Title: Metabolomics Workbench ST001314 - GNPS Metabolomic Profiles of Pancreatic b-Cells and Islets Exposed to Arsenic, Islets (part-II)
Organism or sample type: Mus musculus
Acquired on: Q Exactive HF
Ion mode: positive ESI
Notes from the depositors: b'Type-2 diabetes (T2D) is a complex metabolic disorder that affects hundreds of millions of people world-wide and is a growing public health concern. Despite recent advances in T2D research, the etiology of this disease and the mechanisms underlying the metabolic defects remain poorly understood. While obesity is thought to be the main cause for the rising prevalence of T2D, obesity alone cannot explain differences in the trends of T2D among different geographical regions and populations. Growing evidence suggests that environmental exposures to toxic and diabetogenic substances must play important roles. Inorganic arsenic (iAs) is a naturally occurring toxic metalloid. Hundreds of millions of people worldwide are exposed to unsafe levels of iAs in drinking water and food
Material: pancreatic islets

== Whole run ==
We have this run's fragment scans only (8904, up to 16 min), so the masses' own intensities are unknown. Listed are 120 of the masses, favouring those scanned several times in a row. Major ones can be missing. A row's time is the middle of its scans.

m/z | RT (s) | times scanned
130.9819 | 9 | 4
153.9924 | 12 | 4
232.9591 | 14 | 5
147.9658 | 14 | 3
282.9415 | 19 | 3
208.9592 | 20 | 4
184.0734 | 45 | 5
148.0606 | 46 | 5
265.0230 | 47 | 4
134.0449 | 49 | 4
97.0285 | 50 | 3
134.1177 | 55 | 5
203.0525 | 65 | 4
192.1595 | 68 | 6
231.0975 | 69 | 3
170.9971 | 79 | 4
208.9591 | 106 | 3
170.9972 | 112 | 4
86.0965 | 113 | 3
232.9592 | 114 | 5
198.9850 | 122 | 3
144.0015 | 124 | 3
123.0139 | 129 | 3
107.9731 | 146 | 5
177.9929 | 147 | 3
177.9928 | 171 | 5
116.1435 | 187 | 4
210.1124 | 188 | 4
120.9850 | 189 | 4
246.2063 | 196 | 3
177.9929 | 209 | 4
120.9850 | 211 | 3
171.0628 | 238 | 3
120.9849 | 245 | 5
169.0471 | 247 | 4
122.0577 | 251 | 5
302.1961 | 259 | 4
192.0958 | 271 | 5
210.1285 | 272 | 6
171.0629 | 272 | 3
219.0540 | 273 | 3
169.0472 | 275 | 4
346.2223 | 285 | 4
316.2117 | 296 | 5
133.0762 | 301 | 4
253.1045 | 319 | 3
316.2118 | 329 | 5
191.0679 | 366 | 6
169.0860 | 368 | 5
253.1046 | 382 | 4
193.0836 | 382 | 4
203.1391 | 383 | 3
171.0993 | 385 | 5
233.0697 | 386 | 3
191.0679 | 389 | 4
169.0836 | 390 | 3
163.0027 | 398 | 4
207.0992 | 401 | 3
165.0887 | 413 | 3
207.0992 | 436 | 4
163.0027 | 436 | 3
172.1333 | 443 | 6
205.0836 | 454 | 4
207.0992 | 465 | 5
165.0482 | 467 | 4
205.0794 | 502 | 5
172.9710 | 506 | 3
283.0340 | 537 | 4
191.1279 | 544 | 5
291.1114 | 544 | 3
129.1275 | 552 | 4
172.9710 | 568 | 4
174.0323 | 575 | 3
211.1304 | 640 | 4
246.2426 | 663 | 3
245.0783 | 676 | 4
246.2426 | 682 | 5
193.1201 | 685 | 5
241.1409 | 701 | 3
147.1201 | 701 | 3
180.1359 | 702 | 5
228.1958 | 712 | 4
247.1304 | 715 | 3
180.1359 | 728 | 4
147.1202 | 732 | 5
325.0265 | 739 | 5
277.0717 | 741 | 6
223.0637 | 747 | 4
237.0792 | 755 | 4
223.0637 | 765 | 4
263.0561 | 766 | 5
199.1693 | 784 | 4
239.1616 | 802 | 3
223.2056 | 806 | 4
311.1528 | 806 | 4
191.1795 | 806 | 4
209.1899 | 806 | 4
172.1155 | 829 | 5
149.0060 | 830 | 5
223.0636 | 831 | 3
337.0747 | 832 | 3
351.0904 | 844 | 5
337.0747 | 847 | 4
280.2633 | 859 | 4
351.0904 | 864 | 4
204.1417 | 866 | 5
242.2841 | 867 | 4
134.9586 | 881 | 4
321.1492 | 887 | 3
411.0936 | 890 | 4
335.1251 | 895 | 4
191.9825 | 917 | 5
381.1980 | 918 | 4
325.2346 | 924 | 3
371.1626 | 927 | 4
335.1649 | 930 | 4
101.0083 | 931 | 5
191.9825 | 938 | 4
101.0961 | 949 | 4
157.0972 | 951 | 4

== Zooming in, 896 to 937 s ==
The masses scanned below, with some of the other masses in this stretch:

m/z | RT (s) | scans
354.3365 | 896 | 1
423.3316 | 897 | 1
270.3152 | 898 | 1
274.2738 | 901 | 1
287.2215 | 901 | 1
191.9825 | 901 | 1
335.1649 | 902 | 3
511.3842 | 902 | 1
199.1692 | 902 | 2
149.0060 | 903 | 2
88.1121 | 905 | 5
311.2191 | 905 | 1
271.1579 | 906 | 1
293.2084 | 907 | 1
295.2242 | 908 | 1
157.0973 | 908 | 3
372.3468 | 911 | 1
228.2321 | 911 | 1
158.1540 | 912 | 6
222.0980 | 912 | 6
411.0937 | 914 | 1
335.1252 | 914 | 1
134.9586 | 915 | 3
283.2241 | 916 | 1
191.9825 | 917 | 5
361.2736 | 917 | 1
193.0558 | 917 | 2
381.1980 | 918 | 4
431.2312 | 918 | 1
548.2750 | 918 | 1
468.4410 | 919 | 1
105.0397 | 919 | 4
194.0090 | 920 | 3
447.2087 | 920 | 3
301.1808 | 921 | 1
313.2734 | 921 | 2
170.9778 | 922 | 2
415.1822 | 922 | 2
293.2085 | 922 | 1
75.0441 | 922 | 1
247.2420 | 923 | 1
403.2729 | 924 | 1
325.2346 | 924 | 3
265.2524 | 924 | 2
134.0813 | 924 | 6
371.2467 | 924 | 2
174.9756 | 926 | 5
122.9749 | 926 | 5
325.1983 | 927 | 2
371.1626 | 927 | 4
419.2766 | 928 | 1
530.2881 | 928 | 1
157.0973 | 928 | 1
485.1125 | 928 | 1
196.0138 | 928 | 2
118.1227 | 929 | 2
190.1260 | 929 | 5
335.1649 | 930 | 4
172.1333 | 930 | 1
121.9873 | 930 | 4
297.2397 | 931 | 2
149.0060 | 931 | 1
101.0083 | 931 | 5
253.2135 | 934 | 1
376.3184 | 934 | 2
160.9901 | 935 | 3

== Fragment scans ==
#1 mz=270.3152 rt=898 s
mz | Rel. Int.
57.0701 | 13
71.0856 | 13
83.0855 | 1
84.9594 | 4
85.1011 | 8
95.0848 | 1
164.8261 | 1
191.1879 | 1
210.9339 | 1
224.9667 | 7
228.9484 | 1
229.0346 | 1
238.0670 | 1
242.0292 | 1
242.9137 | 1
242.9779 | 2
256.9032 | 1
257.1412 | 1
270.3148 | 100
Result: Ion formula C18H40N+; adduct and structure open. Estimated probability 0.97. Class: Organonitrogen compounds. A better scan would help confirm this.
Annotated peaks: 57.0701 C4H9+ | 71.0856 C5H11+ | 83.0855 C6H11+ | 85.1011 C6H13+ | 270.3148 C18H40N+ precursor

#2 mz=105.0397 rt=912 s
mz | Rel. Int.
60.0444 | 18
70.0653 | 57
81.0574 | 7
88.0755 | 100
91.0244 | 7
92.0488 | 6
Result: No confident match or formula.

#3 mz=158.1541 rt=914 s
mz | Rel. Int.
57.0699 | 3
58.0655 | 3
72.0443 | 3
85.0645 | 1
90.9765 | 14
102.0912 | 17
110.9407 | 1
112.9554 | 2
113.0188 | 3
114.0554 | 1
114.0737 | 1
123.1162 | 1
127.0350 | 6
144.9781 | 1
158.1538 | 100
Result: Tentative composition C9H20NO+. Estimated probability 0.67.
Annotated peaks: 57.0699 C4H9+ | 58.0655 C3H8N+ | 72.0443 C3H6NO+ | 85.0645 C5H9O+ | 102.0912 C5H12NO+ | 123.1162 C9H15+ | 158.1538 C9H20NO+ precursor

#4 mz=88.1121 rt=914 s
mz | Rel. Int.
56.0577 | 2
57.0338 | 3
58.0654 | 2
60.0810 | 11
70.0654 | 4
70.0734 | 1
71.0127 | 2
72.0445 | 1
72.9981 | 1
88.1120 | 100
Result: Ion C5H14N+, likely [M+H]+ of C5H13N; structure open. Estimated probability 0.89. Class: Organonitrogen compounds.
Ranked candidates for C5H13N [M+H]+: N-ethylpropan-1-amine, CCCNCC: 0.19 | N,N-Diethylmethylamine, CCN(C)CC: 0.10 | N-ethylpropan-2-amine, CCNC(C)C: 0.04 | Isoamylamine, CC(C)CCN: 0.04 | Pentylamine, CCCCCN: 0.04 | not listed: 0.59
Annotated peaks: 58.0654 C3H8N+ | 60.0810 C3H10N+ | 88.1120 C5H14N+ precursor

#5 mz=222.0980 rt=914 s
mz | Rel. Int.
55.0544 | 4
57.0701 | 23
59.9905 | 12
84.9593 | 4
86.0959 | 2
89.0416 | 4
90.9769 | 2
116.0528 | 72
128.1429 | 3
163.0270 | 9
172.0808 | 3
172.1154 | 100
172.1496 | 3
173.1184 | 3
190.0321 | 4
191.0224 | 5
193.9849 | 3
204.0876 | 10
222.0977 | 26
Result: Tentatively hydroxy N,N-dibutylcarbamodithioate, CCCCN(CCCC)C(=S)SO (C9H19NOS2, [M+H]+). Estimated probability 0.59. Class: Organonitrogen compounds.
Ranked candidates for C9H19NOS2 [M+H]+: hydroxy N,N-dibutylcarbamodithioate, CCCCN(CCCC)C(=S)SO: 0.59 | not listed: 0.41
Annotated peaks: 57.0701 C4H9+ | 59.9905 CH2NS+ | 116.0528 C5H10NS+ | 172.1154 C9H18NS+ | 204.0876 C9H18NS2+ | 222.0977 C9H20NOS2+ precursor

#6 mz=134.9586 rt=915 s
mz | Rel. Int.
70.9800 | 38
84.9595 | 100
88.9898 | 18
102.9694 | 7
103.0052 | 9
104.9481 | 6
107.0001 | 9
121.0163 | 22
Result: Reads as inorganic or metal-containing ion. Estimated probability 0.80.

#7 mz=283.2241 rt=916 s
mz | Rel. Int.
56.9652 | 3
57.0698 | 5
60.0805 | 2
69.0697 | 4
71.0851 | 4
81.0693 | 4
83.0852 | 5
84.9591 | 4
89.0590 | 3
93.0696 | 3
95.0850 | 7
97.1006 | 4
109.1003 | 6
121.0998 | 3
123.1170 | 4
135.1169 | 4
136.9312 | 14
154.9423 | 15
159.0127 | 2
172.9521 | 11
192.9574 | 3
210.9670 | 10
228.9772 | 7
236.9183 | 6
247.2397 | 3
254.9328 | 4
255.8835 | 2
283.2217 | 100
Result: Unknown.

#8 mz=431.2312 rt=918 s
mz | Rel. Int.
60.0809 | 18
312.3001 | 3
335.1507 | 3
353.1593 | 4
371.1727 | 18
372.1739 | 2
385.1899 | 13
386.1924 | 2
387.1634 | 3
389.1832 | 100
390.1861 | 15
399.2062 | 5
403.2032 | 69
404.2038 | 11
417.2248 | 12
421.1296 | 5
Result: Precursor loses C3H6 to 389.1832, C2H6O to 385.1899.

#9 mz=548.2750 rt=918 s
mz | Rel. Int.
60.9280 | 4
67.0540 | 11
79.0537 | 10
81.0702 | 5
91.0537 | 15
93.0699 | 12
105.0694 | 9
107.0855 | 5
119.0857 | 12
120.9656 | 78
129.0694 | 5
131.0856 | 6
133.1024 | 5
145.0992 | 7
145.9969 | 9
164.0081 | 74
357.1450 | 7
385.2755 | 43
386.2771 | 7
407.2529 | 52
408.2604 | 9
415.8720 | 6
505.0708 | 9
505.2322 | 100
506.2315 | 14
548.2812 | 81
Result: Unassigned.

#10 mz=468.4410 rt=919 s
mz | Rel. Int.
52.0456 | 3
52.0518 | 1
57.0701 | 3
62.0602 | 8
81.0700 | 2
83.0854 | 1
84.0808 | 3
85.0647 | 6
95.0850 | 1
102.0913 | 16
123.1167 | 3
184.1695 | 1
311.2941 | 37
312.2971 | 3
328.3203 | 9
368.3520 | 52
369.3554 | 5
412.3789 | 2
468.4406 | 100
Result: [M+H]+ of C29H57NO3; probably CCCCCCCCCCCCCCCCCC(=O)OCCN1C(C)(C)CC(O)CC1(C)C or a near isomer. Estimated probability 0.71. Class: Fatty Acyls.
Annotated peaks: 57.0701 C4H9+ | 62.0602 C2H8NO+ | 81.0700 C6H9+ | 84.0808 C5H10N+ | 85.0647 C5H9O+ | 102.0913 C5H12NO+ | 123.1167 C9H15+ | 311.2941 C20H39O2+ | 328.3203 C20H42NO2+ | 368.3520 C23H46NO2+ | 468.4406 C29H58NO3+ precursor

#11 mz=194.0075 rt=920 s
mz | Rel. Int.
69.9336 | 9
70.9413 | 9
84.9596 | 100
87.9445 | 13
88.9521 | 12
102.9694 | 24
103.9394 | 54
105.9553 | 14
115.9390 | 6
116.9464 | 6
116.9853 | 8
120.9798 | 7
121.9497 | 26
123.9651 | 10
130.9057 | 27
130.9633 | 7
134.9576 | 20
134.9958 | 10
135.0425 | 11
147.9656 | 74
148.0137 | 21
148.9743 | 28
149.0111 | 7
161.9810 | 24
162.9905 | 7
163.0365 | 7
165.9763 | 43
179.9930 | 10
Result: Reads as inorganic or metal-containing ion. Estimated probability 0.80.

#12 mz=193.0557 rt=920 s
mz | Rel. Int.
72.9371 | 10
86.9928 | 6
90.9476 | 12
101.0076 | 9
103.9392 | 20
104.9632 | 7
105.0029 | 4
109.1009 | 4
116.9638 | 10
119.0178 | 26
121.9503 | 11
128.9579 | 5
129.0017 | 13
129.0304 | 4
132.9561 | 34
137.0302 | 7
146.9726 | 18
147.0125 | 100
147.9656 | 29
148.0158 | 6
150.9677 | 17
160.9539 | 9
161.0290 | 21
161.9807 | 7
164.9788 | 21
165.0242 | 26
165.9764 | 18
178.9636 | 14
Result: Precursor loses C2H4 to 165.0242, CH4O to 161.0290.

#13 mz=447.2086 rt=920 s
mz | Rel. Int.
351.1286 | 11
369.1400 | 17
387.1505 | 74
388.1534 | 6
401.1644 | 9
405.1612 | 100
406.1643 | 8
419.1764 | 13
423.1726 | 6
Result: Formula candidates: C28H32O3P+ 0.10. Precursor loses C2H4 to 419.1764, C3H6 to 405.1612.

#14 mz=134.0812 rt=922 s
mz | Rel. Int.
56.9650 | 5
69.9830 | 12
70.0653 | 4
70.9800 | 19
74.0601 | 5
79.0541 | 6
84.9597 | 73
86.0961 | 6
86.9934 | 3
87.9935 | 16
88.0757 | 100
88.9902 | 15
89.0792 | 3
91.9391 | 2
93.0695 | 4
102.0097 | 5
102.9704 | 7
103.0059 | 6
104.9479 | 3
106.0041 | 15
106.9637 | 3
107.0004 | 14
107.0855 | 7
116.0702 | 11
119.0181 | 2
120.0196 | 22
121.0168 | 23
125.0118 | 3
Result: Ion C5H12NO3+, likely [M+H]+ of C5H11NO3; structure open. Some main peaks are unassigned, so the spectrum may be mixed.

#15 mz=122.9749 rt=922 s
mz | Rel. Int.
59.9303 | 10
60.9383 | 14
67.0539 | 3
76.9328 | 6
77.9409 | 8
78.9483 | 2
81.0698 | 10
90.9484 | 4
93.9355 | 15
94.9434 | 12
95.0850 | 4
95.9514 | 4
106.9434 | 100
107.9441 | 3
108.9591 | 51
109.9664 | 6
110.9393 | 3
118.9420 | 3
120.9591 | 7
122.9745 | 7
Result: Reads as inorganic or metal-containing ion. Estimated probability 0.80.

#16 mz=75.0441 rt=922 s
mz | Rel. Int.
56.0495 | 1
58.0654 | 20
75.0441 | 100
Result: Tentative composition C3H7O2+. A better scan would help confirm this.

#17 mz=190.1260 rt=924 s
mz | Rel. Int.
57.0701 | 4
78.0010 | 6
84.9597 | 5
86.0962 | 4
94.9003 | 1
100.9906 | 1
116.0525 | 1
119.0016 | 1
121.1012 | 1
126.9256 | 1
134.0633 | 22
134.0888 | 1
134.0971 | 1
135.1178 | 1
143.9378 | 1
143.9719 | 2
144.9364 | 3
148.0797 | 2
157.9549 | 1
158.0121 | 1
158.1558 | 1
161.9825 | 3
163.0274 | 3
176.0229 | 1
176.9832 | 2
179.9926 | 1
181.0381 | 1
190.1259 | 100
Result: Tentative composition C9H20NOS+. Estimated probability 0.82.
Annotated peaks: 57.0701 C4H9+ | 78.0010 CH4NOS+ | 86.0962 C5H12N+ | 116.0525 C5H10NS+ | 134.0633 C5H12NOS+ | 148.0797 C6H14NOS+ | 190.1259 C9H20NOS+ precursor

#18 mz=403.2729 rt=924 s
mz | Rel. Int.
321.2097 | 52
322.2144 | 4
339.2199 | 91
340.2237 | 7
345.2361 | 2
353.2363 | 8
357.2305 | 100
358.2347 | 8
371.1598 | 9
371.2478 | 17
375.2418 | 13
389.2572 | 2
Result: Precursor loses C2H4 to 375.2418, C2H6O to 357.2305.

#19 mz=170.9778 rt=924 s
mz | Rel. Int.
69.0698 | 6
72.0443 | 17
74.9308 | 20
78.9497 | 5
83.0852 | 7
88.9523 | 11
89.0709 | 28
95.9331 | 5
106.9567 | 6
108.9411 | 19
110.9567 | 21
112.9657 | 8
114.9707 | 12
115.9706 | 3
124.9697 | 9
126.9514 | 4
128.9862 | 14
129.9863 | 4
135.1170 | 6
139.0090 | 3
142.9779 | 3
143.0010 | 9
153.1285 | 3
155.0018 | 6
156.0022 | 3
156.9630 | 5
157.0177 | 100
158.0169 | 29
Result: Precursor loses C2H4O2 to 110.9567.

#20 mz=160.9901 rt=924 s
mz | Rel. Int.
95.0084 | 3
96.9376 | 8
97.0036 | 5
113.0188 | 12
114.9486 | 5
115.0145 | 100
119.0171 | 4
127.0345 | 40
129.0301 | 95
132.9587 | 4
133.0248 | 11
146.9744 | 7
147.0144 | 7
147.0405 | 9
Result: Likely magnesium adduct ion: MgC7H5OS+. Estimated probability 0.63.

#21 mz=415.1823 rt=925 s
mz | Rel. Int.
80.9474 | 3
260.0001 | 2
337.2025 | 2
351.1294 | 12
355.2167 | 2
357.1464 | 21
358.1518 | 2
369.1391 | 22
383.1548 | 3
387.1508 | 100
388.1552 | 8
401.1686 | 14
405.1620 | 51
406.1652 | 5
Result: Precursor loses C2H4 to 387.1508, C2H6O to 369.1391.

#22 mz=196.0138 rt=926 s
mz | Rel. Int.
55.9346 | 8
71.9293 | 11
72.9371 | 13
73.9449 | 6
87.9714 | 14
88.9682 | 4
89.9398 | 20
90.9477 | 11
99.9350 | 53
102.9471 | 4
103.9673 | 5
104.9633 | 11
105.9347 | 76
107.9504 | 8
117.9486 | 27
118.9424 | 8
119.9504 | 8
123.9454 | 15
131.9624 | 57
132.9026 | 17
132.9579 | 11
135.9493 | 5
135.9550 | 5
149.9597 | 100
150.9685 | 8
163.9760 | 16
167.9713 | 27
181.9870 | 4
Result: Reads as inorganic or metal-containing ion. Estimated probability 0.80.

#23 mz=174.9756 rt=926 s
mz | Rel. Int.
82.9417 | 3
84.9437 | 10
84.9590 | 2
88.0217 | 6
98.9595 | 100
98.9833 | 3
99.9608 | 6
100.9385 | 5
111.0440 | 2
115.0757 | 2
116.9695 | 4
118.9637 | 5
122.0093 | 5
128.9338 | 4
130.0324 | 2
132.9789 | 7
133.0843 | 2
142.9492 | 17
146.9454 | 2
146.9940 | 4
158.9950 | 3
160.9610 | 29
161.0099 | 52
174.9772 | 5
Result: Reads as inorganic or metal-containing ion. Estimated probability 0.80.

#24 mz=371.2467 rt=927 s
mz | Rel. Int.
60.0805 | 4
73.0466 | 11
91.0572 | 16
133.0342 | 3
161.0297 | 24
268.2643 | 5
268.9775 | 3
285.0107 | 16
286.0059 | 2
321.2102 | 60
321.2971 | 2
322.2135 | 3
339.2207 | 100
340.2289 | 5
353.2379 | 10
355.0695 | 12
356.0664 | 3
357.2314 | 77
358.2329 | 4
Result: Formula candidates: C18H35N4O2S+ 0.35. Precursor loses CH4O to 339.2207.

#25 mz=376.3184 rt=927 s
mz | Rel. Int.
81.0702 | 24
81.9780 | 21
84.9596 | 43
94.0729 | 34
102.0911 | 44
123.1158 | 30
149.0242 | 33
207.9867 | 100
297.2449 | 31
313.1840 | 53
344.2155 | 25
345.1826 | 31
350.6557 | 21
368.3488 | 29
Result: No annotation.

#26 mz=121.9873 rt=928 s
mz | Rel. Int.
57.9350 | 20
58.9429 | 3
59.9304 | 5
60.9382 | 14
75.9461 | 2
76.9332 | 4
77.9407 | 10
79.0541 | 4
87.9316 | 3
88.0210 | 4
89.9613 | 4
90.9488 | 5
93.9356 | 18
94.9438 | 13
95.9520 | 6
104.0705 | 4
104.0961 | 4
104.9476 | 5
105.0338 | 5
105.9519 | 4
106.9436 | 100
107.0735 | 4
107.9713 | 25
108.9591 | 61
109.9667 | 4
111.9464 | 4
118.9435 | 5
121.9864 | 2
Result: Reads as inorganic or metal-containing ion. Estimated probability 0.80.

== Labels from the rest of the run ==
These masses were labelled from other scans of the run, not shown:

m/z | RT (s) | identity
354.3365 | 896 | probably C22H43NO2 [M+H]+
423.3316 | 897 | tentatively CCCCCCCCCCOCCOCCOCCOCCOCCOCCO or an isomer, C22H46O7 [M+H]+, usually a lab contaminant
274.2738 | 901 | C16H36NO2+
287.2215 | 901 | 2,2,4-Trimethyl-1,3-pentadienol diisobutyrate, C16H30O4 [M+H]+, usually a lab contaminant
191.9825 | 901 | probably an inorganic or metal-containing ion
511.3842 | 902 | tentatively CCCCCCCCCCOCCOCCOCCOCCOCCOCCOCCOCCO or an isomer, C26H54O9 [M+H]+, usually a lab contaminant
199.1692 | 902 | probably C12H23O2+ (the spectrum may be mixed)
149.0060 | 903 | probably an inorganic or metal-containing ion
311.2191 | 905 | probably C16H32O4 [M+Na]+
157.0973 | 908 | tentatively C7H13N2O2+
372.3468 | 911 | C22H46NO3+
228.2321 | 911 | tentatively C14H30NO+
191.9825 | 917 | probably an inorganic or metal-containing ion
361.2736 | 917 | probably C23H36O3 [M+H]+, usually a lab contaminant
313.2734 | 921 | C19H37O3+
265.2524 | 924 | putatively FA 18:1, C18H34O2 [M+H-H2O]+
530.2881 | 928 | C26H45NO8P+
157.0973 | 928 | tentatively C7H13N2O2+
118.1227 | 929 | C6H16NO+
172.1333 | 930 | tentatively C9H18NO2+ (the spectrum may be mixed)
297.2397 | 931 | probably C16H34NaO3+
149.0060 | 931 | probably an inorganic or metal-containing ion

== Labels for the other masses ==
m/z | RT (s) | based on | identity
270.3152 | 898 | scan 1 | probably C18H40N+
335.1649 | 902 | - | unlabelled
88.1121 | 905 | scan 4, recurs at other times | probably C5H13N [M+H]+ (perhaps background, or a peak's tail)
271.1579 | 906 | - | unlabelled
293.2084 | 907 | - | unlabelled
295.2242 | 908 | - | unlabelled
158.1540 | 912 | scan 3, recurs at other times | tentatively C9H20NO+ (perhaps background, or a peak's tail)
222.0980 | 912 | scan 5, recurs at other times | tentatively hydroxy N,N-dibutylcarbamodithioate, C9H19NOS2 [M+H]+, usually a lab contaminant (perhaps background, or a peak's tail)
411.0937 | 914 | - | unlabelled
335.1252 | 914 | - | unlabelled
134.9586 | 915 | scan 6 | probably an inorganic or metal-containing ion
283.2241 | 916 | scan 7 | unlabelled
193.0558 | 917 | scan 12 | unlabelled
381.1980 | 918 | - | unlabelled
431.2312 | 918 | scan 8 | unlabelled
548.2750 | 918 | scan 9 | unlabelled
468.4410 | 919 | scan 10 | likely CCCCCCCCCCCCCCCCCC(=O)OCCN1C(C)(C)CC(O)CC1(C)C or an isomer, C29H57NO3 [M+H]+, usually a lab contaminant
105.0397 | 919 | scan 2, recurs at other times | unlabelled (perhaps background, or a peak's tail)
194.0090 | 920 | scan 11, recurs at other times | probably an inorganic or metal-containing ion (perhaps background, or a peak's tail)
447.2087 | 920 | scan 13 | unlabelled
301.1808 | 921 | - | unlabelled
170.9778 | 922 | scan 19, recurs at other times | unlabelled (perhaps background, or a peak's tail)
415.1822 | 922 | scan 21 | unlabelled
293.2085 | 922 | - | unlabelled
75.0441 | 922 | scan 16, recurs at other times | tentatively C3H7O2+ (perhaps background, or a peak's tail)
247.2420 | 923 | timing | probably [M+H-2H2O]+ of the molecule that gives 265.2524 (putatively FA 18:1)
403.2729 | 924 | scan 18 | unlabelled
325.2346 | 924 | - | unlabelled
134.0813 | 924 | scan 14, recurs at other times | probably C5H11NO3 [M+H]+ (the spectrum may be mixed) (perhaps background, or a peak's tail)
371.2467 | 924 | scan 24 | unlabelled
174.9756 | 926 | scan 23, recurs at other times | probably an inorganic or metal-containing ion (perhaps background, or a peak's tail)
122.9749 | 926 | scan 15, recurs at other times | probably an inorganic or metal-containing ion (perhaps background, or a peak's tail)
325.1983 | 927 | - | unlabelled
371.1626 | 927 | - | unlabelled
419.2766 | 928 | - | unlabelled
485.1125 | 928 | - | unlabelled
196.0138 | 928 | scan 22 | probably an inorganic or metal-containing ion
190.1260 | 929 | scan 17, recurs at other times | tentatively C9H20NOS+ (perhaps background, or a peak's tail)
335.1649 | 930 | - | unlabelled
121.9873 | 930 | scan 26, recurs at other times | probably an inorganic or metal-containing ion (perhaps background, or a peak's tail)
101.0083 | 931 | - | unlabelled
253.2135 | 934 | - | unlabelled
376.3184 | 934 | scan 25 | unlabelled
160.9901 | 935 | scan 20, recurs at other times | probably a magnesium adduct ion (perhaps background, or a peak's tail)

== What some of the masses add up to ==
- At 924 s, 2 masses probably come from one molecule, putatively FA 18:1 (C18H34O2): 265.2524 [M+H-H2O]+ and 247.2420 [M+H-2H2O]+.